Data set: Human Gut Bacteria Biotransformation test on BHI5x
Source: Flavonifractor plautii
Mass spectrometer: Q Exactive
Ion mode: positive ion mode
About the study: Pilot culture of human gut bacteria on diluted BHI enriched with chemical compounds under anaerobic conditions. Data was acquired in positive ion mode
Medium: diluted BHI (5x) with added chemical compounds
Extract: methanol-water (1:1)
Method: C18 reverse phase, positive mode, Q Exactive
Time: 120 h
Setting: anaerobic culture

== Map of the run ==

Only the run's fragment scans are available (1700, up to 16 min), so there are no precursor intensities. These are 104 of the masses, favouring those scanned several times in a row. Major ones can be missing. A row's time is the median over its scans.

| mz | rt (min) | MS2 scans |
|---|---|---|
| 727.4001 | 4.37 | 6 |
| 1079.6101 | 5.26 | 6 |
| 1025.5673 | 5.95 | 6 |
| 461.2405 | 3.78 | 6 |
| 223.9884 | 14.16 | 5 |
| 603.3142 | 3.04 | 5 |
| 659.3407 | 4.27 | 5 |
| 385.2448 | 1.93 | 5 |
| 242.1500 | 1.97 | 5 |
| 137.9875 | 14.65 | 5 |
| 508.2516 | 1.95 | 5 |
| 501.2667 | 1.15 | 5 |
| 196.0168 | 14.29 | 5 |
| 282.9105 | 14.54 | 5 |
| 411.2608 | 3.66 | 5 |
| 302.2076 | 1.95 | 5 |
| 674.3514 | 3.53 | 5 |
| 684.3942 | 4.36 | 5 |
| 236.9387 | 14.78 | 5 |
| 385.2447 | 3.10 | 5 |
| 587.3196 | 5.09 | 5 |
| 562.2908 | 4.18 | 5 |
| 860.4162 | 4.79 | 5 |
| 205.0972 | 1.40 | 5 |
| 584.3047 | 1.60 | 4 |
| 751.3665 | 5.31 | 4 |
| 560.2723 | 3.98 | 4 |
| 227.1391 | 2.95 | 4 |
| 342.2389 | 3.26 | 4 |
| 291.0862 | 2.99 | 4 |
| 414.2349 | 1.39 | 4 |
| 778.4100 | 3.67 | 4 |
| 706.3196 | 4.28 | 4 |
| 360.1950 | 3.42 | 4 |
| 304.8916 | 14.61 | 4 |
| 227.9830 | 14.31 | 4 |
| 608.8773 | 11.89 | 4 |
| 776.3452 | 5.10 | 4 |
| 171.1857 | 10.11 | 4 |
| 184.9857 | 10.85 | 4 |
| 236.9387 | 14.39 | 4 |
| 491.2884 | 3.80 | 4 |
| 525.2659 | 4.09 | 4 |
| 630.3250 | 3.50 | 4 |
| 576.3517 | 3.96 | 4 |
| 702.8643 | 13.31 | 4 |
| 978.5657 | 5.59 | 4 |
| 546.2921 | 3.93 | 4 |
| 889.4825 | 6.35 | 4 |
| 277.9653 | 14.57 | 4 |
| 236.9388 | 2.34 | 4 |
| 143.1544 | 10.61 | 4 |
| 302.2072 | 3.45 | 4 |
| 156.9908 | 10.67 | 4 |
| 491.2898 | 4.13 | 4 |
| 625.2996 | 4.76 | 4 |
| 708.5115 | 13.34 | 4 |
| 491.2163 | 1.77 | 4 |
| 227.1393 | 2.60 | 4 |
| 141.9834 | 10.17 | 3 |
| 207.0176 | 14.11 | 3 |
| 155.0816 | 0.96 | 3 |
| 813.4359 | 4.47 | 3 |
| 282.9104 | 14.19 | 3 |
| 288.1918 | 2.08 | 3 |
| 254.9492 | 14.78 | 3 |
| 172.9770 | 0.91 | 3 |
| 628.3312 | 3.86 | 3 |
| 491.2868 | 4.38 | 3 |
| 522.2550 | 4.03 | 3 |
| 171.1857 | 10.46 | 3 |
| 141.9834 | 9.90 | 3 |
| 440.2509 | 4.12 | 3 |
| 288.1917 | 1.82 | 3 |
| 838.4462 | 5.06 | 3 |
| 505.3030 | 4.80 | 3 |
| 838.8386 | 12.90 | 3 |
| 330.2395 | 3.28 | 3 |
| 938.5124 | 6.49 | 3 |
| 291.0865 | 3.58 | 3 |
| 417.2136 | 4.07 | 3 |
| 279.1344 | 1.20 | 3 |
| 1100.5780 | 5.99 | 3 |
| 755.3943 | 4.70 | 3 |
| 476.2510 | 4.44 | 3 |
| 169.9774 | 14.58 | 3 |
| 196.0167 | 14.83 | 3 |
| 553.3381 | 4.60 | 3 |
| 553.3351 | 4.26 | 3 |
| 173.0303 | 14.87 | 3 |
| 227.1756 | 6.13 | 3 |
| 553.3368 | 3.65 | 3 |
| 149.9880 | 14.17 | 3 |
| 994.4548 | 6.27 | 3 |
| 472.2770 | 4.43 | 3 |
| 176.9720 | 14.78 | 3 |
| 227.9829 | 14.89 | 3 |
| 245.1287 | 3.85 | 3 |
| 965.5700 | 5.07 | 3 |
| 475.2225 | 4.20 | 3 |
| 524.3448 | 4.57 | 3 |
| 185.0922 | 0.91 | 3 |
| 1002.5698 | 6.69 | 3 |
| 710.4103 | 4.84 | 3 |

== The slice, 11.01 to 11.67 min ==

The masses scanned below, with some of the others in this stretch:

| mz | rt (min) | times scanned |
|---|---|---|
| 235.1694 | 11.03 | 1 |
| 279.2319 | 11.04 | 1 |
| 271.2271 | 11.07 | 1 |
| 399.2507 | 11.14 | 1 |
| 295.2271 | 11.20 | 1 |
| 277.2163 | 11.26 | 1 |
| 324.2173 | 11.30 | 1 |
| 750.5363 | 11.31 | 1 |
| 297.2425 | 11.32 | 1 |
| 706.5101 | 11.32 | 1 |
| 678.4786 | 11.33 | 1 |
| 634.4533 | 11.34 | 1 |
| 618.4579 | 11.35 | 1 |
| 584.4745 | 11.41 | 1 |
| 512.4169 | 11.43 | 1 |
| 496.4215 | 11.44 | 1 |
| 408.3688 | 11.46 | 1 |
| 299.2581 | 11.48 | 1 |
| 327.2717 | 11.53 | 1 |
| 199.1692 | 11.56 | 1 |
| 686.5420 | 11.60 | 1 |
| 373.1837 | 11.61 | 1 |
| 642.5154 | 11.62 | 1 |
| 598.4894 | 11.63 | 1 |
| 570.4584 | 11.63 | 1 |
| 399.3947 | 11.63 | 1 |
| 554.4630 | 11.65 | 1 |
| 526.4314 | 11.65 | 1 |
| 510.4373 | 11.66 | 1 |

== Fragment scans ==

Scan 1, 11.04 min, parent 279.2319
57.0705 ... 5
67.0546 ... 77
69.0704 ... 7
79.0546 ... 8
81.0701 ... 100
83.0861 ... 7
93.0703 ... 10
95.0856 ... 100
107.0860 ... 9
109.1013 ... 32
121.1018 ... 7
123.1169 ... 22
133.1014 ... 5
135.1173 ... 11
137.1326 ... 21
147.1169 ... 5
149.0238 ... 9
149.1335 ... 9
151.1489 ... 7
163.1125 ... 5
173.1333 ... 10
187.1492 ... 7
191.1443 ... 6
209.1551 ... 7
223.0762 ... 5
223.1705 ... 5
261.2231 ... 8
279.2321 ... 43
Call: Peaks explained: 95.0856 C7H11+, 81.0701 C6H9+. The ion is C18H31O2+. Estimated probability 1.00.

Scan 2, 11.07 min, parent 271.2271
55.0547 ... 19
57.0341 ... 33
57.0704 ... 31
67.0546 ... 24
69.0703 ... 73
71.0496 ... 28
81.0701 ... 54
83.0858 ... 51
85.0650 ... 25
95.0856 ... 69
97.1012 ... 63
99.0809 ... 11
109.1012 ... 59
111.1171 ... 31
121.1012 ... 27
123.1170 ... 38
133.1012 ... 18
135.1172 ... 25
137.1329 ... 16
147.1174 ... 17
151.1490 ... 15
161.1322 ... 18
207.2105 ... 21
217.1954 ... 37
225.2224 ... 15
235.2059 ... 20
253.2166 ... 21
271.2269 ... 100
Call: Assigned product ions: 109.1012 C8H13+, 97.1012 C7H13+, 95.0856 C7H11+, 83.0858 C6H11+, 81.0701 C6H9+, 69.0703 C5H9+. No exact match. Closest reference: FA 16:1 ([M+H]+ 255.2319), shifted by +15.9949 (+O). 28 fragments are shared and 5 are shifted. Formula C16H30O3, [M+H]+. Probably an extra oxygen (hydroxylated or oxidized form); the site is not known. The scaffold is a hypothesis.

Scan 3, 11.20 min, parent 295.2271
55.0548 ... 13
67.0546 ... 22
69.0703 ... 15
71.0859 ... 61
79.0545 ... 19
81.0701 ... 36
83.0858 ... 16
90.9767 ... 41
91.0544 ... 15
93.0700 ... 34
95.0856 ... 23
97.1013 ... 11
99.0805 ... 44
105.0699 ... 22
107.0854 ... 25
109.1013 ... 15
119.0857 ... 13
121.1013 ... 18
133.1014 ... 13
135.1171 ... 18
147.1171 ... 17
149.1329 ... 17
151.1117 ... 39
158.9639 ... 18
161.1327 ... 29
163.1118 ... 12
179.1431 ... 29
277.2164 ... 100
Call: Fragments: 277.2164 C18H29O2+, 71.0859 C5H11+. The ion is C18H31O3+. Estimated probability 1.00.

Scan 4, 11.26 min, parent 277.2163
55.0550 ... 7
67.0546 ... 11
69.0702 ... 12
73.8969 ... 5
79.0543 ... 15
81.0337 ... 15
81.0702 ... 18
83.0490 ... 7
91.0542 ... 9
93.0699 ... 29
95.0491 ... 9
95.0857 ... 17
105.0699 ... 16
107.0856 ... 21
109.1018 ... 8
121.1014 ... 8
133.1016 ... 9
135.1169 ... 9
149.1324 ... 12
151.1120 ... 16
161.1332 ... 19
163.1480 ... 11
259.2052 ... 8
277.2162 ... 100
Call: Losses from the precursor: H2O to 259.2052. Assigned product ions: 107.0856 C8H11+, 93.0699 C7H9+. A weak lead: FA 18:3;O, C18H30O3, [M+H-H2O]+. Estimated probability 0.69.

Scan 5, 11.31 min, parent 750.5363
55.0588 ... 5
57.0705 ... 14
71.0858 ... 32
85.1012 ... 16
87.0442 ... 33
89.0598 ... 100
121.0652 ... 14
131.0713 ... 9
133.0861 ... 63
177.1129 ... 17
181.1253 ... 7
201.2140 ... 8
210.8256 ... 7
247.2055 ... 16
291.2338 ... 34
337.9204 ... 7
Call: Fragments: 177.1129 C8H17O4+, 133.0861 C6H13O3+, 89.0598 C4H9O2+, 87.0442 C4H7O2+, 85.1012 C6H13+, 71.0858 C5H11+. Ion formula probably C39H76NO12+. Estimated probability 0.64.
Ranked candidates for C39H72O12 [M+NH4]+:
  CCCCCCCCCc1ccc(OCCOCCOCCOCCOCCOCCOCCOCCOCCOCCOCCOCC)cc1, p=0.13
  something else, p=0.87

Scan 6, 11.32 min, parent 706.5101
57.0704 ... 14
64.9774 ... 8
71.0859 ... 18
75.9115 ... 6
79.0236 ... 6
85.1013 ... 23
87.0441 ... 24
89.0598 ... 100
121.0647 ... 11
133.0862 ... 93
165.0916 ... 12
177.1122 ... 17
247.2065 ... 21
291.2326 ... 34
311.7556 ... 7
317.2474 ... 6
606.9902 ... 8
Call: Assigned ions: 291.2326 C19H31O2+, 87.0441 C4H7O2+. [M+NH4]+ of C37H68O11; a weak lead is CCCCCCCCCc1ccc(OCCOCCOCCOCCOCCOCCOCCOCCOCCOCCOCC)cc1 or something close to it. Estimated probability 0.52.
Ranked candidates for C37H68O11 [M+NH4]+:
  CCCCCCCCCc1ccc(OCCOCCOCCOCCOCCOCCOCCOCCOCCOCCOCC)cc1, p=0.23
  CCCCCCCCCCCc1ccc(OCCOCCOCCOCCOCCOCCOCCOCCOCCOCCO)cc1 (in silico), p=0.04
  something else, p=0.73

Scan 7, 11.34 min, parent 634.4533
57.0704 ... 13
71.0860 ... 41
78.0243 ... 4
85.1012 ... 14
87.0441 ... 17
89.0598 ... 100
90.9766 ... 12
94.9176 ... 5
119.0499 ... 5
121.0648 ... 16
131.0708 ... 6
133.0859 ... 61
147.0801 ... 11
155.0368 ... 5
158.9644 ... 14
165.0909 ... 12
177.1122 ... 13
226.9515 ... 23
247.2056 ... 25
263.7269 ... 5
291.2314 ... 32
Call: Assigned ions: 291.2314 C19H31O2+, 133.0859 C6H13O3+, 89.0598 C4H9O2+, 71.0860 C5H11+. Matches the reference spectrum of Nonoxynol-9. Formula C33H60O10, ion [M+NH4]+, structure CCCCCCCCCc1ccc(OCCOCCOCCOCCOCCOCCOCCOCCOCCO)cc1.

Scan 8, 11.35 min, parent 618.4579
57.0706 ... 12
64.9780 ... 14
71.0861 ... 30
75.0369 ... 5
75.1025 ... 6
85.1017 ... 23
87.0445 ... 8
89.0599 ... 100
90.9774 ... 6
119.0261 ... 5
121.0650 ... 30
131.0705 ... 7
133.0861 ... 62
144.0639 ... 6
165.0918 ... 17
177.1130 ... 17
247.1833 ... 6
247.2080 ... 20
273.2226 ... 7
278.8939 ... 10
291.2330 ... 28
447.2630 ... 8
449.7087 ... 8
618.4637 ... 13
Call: C33H64NO9+; most likely C33H60O9 as [M+NH4]+. No structure assigned. Estimated probability 0.96.

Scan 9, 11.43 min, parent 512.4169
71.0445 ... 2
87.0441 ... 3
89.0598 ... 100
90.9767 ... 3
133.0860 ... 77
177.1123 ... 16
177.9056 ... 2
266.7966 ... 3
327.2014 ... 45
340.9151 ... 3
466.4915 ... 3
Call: Assigned product ions: 133.0860 C6H13O3+, 89.0598 C4H9O2+. C26H58NO8+; most likely C26H54O8 as [M+NH4]+. No structure assigned. Estimated probability 0.96. Class: Organooxygen compounds.

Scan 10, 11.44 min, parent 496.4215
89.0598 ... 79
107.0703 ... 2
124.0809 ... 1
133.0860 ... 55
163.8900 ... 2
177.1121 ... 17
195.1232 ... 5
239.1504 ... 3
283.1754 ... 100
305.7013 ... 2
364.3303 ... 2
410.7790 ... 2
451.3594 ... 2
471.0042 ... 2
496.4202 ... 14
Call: Assigned product ions: 283.1754 C12H27O7+, 195.1232 C8H19O5+. C26H58NO7+; most likely C26H54O7 as [M+NH4]+. No structure assigned. Estimated probability 0.92. Class: Organooxygen compounds.

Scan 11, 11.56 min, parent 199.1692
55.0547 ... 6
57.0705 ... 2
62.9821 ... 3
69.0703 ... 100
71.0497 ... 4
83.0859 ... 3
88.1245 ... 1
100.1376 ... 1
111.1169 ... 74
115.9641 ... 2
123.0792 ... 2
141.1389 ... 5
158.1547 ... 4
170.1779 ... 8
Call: Fragments: 111.1169 C8H15+, 69.0703 C5H9+. The ion is C12H23O2+. Estimated probability 1.00.
Ranked candidates for C12H24O3 [M+H-H2O]+:
  CC(C)C(=O)OCC(C)(C)C(O)C(C)C, p=0.16
  something else, p=0.84

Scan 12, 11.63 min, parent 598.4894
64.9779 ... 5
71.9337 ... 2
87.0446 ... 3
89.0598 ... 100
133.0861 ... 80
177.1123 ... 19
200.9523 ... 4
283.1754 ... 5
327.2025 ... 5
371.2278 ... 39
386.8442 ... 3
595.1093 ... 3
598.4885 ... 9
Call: Assigned ions: 371.2278 C16H35O9+, 327.2025 C14H31O8+, 283.1754 C12H27O7+. C31H68NO9+; most likely C31H64O9 as [M+NH4]+. No structure assigned. Estimated probability 0.93.
Ranked candidates for C31H64O9 [M+NH4]+:
  CCCCCCCCCCCCCCCOCCOCCOCCOCCOCCOCCOCCOCCO, p=0.26
  CCCCCCCCCCCCCC(C)OCCOCCOCCOCCOCCOCCOCCOCCO (in silico), p=0.05
  CC(C)CCCC(C)CCCC(C)CCOCCOCCOCCOCCOCCOCCOCCOCCO, p=0.04
  something else, p=0.65

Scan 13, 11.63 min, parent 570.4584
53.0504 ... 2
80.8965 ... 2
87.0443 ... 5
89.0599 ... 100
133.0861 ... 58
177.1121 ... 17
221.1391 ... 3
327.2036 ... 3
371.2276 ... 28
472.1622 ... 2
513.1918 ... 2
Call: Fragment formulas: 371.2276 C16H35O9+, 133.0861 C6H13O3+, 89.0599 C4H9O2+. C29H64NO9+; most likely C29H60O9 as [M+NH4]+. No structure assigned. Estimated probability 0.96.
Ranked candidates for C29H60O9 [M+NH4]+:
  CCCCCCCCCCCC(C)OCCOCCOCCOCCOCCOCCOCCOCCO, p=0.26
  CCCCCCCCCCCCCOCCOCCOCCOCCOCCOCCOCCOCCO, p=0.14
  CCCCCCCCCCC(CC)OCCOCCOCCOCCOCCOCCOCCOCCO (in silico), p=0.04
  CCCCCCC(CCCCCC)OCCOCCOCCOCCOCCOCCOCCOCCO (in silico), p=0.03
  something else, p=0.53

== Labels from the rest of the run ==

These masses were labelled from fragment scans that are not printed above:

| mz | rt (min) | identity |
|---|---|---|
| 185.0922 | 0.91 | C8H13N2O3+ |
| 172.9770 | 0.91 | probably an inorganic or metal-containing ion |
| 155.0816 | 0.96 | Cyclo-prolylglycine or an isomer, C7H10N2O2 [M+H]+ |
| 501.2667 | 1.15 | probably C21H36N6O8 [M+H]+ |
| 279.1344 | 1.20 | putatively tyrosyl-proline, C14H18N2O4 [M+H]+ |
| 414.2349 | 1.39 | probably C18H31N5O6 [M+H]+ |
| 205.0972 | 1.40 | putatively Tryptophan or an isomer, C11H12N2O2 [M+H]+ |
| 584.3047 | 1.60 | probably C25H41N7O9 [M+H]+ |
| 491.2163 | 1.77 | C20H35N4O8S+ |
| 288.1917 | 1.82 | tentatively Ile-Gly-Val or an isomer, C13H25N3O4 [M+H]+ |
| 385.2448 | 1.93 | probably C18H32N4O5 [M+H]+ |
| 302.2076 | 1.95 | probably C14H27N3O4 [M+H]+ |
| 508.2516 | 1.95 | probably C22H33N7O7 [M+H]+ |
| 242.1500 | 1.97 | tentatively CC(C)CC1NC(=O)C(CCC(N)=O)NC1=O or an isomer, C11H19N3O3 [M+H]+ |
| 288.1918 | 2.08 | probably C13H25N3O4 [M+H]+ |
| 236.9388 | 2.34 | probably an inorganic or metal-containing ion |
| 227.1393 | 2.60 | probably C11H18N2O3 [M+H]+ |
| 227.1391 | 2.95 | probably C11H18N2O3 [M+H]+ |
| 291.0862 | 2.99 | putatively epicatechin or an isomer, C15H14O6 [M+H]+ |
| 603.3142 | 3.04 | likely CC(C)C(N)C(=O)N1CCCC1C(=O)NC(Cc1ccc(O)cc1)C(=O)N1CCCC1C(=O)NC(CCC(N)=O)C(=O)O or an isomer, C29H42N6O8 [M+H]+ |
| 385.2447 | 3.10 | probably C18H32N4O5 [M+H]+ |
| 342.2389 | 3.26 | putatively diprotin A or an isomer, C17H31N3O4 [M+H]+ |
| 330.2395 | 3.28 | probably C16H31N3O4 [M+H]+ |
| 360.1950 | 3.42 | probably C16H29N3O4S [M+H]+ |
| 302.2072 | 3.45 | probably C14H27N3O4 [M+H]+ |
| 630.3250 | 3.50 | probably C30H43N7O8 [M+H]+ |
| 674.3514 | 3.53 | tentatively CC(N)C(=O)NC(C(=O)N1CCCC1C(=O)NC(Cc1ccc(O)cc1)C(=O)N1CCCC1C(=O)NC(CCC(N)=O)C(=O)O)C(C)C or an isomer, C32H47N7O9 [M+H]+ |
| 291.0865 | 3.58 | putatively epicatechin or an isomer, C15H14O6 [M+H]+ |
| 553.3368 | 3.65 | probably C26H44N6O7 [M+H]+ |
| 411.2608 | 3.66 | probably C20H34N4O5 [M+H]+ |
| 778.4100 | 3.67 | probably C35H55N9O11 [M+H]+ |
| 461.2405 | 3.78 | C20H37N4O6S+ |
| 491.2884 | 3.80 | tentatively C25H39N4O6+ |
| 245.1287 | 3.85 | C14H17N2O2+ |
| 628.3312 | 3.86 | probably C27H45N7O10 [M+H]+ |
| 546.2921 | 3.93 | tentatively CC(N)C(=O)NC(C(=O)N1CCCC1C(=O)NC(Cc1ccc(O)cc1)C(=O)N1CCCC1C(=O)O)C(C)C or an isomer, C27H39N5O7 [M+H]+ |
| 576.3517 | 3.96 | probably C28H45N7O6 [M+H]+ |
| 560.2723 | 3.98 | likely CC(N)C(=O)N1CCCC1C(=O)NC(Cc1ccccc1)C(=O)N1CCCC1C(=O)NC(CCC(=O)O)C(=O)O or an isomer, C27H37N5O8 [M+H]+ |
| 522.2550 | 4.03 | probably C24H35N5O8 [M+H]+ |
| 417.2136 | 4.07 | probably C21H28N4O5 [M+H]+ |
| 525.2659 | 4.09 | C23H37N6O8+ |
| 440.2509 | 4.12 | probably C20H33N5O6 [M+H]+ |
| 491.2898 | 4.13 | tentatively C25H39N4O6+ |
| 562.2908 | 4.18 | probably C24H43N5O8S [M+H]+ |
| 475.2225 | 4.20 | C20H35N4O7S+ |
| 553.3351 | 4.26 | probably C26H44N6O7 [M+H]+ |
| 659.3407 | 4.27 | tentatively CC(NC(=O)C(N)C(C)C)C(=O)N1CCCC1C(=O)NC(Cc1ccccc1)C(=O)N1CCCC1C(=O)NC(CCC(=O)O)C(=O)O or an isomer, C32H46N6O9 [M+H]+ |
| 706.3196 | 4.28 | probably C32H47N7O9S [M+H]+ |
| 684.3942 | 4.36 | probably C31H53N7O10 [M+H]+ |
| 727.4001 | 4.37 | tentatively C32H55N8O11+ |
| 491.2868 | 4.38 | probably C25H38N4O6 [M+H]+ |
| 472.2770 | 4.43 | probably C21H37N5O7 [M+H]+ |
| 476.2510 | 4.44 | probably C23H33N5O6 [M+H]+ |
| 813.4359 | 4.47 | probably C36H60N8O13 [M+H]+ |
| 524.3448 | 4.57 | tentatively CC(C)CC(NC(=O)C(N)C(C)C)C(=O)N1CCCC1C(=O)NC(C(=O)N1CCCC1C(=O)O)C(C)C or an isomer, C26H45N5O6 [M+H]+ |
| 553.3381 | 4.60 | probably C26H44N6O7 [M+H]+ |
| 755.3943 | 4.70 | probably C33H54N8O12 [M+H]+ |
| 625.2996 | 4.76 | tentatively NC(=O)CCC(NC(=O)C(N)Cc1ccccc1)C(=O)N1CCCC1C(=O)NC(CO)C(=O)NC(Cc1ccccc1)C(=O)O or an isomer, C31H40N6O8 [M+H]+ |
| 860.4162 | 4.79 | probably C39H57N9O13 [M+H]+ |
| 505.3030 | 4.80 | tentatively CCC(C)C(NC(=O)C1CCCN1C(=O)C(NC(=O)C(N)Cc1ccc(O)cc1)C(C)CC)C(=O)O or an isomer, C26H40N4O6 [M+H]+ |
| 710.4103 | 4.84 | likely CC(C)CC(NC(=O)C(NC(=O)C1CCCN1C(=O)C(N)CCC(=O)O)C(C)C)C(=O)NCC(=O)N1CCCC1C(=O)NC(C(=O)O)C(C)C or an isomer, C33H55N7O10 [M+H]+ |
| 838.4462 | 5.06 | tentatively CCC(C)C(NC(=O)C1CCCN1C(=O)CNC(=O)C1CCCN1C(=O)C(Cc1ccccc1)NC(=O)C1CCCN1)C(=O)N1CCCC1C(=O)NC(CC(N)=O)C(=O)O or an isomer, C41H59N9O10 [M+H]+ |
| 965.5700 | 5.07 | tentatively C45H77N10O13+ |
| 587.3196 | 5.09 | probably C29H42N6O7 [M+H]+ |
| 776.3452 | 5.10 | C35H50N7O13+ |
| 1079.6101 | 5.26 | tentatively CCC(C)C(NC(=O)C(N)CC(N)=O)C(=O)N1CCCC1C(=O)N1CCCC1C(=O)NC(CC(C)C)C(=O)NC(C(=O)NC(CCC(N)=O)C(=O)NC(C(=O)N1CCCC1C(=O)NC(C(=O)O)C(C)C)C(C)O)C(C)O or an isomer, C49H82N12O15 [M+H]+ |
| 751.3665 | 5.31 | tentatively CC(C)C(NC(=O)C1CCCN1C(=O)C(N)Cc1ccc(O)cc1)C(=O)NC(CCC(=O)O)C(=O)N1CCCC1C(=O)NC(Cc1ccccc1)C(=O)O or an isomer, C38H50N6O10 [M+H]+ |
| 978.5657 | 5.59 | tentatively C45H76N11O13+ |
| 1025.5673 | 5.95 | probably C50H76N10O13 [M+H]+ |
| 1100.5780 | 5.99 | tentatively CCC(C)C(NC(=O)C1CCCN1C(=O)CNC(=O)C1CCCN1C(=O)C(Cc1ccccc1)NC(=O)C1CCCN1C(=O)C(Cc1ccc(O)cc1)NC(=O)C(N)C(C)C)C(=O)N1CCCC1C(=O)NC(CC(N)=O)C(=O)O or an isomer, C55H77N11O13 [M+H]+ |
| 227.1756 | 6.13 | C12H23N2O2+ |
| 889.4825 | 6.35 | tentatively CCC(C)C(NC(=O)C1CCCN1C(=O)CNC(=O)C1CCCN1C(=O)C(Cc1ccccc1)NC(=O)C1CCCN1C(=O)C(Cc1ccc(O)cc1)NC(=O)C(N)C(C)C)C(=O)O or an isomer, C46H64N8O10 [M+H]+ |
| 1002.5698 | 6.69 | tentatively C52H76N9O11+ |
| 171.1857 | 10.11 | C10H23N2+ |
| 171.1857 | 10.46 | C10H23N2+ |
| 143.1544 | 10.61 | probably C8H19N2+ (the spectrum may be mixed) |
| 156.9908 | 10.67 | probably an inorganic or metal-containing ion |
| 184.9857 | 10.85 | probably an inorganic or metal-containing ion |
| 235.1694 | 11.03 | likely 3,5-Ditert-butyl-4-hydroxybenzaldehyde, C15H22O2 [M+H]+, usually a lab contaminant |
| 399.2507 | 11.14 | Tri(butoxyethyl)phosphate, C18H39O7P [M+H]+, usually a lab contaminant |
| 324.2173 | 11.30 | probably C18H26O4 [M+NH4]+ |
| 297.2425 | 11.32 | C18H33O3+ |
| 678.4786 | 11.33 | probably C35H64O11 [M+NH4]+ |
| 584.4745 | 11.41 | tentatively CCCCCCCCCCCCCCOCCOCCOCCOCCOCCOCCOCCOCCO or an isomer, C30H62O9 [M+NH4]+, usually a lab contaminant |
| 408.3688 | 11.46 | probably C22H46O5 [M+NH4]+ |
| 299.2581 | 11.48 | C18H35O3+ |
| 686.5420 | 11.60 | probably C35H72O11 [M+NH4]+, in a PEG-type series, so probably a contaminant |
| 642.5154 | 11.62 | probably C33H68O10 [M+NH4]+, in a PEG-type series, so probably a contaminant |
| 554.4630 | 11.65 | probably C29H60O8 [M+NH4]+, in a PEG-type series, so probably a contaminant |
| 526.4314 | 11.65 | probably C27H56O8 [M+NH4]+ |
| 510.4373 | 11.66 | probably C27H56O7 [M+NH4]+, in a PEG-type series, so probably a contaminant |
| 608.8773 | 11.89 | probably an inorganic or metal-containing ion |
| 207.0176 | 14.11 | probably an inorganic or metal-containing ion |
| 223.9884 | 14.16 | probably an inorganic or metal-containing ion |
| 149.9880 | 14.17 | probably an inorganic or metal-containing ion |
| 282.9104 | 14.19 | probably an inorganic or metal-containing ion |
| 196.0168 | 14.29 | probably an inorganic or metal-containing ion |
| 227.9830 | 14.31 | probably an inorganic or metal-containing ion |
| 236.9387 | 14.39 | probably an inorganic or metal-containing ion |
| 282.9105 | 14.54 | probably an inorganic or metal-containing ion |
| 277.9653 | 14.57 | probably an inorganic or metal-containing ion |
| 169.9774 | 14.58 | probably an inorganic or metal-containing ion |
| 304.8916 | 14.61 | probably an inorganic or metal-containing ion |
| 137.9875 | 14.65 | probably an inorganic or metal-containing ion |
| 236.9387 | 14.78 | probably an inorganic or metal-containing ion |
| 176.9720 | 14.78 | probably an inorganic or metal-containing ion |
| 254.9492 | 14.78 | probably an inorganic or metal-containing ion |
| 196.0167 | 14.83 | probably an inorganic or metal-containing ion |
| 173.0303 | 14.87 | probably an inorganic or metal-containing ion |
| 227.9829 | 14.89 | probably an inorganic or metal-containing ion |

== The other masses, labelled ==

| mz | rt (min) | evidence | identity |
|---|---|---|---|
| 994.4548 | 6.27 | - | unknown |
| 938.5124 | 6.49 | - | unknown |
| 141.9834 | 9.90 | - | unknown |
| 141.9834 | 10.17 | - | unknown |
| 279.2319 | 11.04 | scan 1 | C18H31O2+ |
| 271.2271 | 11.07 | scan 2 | probably C16H30O3 [M+H]+ |
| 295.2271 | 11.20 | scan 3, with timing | probably [M+H]+ of the molecule that gives 277.2163 (tentatively FA 18:3;O) |
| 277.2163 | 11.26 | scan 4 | tentatively FA 18:3;O, C18H30O3 [M+H-H2O]+ |
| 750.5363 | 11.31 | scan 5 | tentatively C39H76NO12+ |
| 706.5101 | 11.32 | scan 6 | tentatively CCCCCCCCCc1ccc(OCCOCCOCCOCCOCCOCCOCCOCCOCCOCCOCC)cc1 or an isomer, C37H68O11 [M+NH4]+, usually a lab contaminant |
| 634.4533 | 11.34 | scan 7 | putatively Nonoxynol-9, C33H60O10 [M+NH4]+, usually a lab contaminant |
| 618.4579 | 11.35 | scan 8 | probably C33H60O9 [M+NH4]+ |
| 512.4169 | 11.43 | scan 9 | probably C26H54O8 [M+NH4]+ |
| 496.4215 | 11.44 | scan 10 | probably C26H54O7 [M+NH4]+ |
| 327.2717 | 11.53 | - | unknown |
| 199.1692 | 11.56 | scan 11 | C12H23O2+ |
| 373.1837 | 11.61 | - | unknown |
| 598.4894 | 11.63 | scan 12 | probably C31H64O9 [M+NH4]+, in a PEG-type series, so probably a contaminant |
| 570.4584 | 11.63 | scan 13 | probably C29H60O9 [M+NH4]+ |
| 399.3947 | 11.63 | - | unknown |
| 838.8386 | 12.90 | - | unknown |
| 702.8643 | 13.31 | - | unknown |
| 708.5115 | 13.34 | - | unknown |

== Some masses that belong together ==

- At 11.26 min, 2 masses probably come from one molecule, tentatively FA 18:3;O (C18H30O3): 277.2163 [M+H-H2O]+ and 295.2271 [M+H]+.